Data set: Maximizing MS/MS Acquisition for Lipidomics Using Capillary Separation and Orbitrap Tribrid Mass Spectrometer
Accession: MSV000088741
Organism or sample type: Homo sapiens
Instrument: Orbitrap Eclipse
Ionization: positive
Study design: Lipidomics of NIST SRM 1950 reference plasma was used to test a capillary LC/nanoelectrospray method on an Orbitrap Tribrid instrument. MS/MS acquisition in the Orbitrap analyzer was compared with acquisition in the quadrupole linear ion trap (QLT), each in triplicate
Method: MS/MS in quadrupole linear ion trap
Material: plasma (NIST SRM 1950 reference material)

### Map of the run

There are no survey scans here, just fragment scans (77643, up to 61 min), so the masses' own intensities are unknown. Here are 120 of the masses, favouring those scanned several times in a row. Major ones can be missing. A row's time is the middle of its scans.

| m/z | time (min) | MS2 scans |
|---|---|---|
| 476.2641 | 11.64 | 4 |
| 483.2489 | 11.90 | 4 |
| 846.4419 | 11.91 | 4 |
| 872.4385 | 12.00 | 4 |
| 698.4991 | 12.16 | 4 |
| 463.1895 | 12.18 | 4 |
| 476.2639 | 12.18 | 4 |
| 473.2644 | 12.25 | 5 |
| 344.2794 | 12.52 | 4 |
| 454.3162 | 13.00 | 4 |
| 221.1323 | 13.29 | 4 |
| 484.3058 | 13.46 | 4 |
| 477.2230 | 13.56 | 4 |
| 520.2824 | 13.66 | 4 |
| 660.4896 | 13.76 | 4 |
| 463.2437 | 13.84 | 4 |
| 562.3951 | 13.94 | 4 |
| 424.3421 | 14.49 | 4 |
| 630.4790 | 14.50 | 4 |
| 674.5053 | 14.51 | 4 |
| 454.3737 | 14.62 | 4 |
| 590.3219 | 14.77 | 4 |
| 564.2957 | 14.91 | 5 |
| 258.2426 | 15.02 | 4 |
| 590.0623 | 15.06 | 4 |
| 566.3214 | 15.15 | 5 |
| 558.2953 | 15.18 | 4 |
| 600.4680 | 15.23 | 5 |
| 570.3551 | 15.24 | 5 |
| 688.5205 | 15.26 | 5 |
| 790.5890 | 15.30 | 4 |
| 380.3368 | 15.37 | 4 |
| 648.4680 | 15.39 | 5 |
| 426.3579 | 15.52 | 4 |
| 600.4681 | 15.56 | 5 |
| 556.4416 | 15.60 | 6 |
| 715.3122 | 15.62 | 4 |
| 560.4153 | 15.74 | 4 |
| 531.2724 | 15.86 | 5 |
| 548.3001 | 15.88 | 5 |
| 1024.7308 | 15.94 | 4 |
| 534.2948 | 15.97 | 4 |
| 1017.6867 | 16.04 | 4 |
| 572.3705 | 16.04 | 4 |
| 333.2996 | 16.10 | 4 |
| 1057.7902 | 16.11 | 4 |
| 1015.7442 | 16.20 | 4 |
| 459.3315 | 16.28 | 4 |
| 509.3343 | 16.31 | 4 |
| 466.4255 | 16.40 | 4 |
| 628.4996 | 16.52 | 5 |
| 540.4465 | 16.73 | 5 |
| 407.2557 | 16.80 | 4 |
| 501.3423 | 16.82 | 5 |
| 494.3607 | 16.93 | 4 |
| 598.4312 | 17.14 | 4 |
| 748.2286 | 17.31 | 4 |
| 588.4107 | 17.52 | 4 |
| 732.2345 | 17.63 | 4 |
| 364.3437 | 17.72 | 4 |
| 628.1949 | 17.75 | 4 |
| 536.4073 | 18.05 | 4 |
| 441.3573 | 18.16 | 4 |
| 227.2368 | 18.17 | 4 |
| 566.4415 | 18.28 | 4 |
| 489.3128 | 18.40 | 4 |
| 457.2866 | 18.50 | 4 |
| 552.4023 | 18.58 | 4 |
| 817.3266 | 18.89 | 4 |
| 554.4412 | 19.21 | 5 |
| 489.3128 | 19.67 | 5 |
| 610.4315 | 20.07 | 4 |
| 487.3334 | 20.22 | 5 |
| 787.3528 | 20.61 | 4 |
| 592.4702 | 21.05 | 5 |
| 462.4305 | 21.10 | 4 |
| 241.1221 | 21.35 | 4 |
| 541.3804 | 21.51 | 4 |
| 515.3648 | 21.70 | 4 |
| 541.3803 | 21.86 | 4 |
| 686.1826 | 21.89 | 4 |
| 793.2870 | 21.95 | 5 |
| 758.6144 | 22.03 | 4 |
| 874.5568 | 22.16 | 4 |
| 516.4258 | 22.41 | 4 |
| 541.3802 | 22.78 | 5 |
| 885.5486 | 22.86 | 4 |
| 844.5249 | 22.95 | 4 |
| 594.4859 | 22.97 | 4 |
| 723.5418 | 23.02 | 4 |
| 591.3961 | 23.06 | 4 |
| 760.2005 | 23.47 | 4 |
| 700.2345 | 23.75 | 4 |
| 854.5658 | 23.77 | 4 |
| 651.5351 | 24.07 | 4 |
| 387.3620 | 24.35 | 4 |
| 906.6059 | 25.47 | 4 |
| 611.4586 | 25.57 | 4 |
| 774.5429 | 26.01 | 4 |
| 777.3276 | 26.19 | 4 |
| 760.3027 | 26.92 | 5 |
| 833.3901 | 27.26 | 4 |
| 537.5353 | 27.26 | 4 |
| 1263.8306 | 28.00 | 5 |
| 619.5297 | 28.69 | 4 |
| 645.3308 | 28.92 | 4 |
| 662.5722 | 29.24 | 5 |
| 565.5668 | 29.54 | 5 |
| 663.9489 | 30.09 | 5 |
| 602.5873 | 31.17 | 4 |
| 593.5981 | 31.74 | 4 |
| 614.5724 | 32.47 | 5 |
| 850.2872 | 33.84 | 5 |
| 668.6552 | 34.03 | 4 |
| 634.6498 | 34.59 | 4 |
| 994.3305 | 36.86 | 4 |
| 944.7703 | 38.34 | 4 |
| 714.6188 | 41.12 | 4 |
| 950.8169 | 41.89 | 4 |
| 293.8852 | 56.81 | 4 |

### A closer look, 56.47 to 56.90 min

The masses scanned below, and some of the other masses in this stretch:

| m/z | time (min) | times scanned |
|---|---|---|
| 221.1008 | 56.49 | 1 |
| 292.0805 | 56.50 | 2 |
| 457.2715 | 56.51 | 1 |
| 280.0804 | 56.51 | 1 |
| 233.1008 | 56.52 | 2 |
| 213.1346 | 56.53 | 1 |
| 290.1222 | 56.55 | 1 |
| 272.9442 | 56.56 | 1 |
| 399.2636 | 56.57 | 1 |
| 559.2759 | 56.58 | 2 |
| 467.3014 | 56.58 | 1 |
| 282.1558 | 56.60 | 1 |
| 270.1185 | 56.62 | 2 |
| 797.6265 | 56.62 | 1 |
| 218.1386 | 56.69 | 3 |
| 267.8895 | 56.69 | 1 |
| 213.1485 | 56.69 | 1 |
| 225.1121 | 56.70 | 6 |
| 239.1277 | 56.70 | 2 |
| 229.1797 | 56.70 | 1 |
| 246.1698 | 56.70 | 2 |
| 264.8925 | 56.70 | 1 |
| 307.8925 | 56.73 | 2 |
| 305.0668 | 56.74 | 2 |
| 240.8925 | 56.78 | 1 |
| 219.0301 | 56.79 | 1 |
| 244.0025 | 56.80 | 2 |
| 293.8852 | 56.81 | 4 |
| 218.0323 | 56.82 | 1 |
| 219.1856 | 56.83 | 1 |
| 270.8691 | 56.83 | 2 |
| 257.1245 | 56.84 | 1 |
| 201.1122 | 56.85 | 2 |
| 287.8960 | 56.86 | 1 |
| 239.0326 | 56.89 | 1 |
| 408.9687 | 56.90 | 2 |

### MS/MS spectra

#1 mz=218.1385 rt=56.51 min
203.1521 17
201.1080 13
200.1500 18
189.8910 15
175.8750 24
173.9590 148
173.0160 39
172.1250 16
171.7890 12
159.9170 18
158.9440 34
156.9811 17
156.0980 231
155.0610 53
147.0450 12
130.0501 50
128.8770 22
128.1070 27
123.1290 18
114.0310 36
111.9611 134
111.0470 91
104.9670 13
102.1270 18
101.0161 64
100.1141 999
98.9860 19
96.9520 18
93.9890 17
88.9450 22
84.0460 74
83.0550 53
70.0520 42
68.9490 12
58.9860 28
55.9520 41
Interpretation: Best ion formula, uncertain: C10H20NO4+. Much of the strong signal is not assigned to this ion.

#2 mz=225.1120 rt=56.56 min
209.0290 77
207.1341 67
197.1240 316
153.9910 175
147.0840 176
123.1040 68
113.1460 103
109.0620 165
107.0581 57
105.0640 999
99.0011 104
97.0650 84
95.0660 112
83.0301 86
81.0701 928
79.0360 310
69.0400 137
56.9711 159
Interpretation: The ion is C12H17O4+. This scan alone may not settle the call.

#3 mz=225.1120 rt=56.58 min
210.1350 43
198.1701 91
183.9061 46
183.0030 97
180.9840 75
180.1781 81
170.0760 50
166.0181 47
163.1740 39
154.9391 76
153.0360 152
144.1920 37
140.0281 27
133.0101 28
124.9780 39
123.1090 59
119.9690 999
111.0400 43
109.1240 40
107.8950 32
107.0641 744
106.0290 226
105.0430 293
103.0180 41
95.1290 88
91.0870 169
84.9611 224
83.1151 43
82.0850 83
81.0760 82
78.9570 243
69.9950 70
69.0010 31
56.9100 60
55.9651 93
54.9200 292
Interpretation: The ion is C12H17O4+. This scan alone may not settle the call. Much of the strong signal is not assigned to this ion.

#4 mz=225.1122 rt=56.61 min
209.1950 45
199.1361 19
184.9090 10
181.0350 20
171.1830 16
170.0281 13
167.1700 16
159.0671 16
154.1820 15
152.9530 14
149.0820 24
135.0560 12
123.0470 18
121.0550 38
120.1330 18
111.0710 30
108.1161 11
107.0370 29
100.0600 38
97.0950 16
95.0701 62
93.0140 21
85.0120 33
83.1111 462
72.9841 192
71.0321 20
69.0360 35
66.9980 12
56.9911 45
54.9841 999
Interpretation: The ion is C12H17O4+. This scan alone may not settle the call. Much of the strong signal is not assigned to this ion.

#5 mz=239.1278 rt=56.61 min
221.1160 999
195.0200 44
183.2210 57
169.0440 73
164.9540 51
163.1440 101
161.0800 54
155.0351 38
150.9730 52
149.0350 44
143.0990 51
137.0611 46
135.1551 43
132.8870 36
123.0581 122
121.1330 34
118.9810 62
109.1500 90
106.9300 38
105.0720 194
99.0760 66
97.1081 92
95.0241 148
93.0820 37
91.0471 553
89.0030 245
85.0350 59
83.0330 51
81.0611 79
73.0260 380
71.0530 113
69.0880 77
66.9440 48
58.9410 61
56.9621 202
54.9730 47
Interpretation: Best ion formula, uncertain: C13H19O4+.

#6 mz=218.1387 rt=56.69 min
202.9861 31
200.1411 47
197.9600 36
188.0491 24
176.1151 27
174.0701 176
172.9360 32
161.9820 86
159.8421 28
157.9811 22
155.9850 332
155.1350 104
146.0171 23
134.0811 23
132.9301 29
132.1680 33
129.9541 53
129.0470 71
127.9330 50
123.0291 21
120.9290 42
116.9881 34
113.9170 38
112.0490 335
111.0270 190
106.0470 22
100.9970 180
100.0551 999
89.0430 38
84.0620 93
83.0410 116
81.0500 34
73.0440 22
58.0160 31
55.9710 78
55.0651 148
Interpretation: Best ion formula, uncertain: C10H20NO4+. Much of the strong signal is not assigned to this ion.

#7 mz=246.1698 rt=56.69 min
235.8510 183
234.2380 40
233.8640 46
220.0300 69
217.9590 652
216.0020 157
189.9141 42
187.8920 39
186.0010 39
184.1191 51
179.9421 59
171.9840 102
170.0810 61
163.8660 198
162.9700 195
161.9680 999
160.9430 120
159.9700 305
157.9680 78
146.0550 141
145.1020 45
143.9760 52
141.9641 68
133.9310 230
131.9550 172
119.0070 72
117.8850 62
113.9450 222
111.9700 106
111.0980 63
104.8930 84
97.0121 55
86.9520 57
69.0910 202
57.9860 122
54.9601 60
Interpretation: Best ion formula, uncertain: C12H24NO4+. Much of the strong signal is not assigned to this ion.

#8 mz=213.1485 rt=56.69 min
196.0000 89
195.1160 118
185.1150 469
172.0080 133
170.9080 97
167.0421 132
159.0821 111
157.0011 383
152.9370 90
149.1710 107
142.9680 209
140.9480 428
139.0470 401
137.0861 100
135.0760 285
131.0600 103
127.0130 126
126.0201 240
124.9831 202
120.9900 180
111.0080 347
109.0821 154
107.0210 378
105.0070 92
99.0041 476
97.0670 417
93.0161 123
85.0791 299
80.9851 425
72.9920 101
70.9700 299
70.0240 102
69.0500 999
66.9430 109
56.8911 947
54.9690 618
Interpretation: Best ion formula, uncertain: C12H21O3+. Much of the strong signal is not assigned to this ion.

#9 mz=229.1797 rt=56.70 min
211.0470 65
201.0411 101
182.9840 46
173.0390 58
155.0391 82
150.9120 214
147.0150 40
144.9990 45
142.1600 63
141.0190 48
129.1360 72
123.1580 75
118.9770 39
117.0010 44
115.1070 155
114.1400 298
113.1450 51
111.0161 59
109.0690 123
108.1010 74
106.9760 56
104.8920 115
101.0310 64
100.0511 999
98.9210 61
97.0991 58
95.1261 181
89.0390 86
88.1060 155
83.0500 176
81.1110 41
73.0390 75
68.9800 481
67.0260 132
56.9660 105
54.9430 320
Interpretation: Best ion formula, uncertain: C13H25O3+.

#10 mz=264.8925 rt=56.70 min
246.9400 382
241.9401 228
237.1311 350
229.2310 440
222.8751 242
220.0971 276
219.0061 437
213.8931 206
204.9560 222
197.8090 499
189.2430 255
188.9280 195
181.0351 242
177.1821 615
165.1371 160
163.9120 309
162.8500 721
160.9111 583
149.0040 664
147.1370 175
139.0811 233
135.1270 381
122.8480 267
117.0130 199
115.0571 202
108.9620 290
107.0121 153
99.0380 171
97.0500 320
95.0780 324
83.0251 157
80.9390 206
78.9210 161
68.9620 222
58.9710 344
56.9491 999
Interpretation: No confident match or formula.

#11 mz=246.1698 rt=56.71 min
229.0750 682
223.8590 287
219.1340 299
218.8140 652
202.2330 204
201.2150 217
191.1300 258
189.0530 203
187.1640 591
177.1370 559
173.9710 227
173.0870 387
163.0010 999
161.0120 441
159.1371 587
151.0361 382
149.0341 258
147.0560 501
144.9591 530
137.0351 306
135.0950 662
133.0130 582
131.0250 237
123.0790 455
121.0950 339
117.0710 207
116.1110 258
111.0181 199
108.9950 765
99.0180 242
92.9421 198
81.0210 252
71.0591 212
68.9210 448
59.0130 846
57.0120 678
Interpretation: Fragment formulas: 159.1371 C9H19O2+, 59.0130 C2H3O2+. Best ion formula, uncertain: C12H24NO4+. Much of the strong signal is not assigned to this ion.

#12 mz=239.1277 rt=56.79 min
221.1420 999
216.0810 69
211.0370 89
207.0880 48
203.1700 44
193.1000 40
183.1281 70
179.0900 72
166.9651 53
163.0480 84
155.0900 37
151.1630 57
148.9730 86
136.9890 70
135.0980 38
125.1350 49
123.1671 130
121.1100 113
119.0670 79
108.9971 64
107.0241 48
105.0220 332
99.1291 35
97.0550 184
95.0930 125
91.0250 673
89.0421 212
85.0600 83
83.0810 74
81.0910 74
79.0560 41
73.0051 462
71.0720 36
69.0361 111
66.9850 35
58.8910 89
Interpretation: Best ion formula, uncertain: C13H19O4+. This scan alone may not settle the call. Much of the strong signal is not assigned to this ion.

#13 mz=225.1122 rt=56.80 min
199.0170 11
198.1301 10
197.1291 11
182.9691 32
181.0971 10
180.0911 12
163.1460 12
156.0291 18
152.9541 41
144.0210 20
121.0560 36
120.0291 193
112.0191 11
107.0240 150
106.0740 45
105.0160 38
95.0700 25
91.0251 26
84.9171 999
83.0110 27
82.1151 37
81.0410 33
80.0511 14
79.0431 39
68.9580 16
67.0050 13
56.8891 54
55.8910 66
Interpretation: The ion is C12H17O4+. This scan alone may not settle the call. Much of the strong signal is not assigned to this ion.

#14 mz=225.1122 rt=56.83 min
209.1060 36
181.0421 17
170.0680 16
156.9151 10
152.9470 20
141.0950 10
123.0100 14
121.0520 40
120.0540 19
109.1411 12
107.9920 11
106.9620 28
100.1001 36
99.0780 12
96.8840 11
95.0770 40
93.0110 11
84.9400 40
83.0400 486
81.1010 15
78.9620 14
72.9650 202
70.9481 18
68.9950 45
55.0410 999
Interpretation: The ion is C12H17O4+. This scan alone may not settle the call. Much of the strong signal is not assigned to this ion.

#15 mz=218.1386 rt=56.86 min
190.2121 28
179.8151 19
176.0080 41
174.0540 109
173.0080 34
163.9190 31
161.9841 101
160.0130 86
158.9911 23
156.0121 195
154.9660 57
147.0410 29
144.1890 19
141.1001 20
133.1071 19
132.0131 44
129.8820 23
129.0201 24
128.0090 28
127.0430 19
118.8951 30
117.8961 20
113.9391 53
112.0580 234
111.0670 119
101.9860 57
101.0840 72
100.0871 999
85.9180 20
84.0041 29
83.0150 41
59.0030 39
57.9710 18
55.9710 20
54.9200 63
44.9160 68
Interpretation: Best ion formula, uncertain: C10H20NO4+.

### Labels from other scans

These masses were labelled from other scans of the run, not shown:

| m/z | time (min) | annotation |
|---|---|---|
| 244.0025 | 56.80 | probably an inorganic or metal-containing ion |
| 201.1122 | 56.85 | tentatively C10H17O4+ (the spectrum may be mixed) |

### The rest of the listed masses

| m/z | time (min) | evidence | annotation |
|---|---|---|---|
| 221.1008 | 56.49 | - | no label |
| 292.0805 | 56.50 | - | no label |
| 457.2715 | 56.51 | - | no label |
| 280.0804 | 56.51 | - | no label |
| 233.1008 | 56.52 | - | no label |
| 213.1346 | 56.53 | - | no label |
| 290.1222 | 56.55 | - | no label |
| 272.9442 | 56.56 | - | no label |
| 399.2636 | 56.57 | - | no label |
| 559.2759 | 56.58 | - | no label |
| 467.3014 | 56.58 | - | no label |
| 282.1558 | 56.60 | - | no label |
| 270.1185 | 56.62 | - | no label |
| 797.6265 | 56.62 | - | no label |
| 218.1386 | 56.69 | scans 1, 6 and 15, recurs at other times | tentatively C10H20NO4+ (the spectrum may be mixed) (perhaps background, or a peak's tail) |
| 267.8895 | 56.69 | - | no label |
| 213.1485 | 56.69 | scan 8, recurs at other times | tentatively C12H21O3+ (the spectrum may be mixed) (perhaps background, or a peak's tail) |
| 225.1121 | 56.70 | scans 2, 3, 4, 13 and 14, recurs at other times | probably C12H17O4+ (perhaps background, or a peak's tail) |
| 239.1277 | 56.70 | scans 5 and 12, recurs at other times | tentatively C13H19O4+ (perhaps background, or a peak's tail) |
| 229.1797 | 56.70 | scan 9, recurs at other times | tentatively C13H25O3+ (perhaps background, or a peak's tail) |
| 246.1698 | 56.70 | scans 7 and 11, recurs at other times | tentatively C12H24NO4+ (the spectrum may be mixed) (perhaps background, or a peak's tail) |
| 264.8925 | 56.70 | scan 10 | no label |
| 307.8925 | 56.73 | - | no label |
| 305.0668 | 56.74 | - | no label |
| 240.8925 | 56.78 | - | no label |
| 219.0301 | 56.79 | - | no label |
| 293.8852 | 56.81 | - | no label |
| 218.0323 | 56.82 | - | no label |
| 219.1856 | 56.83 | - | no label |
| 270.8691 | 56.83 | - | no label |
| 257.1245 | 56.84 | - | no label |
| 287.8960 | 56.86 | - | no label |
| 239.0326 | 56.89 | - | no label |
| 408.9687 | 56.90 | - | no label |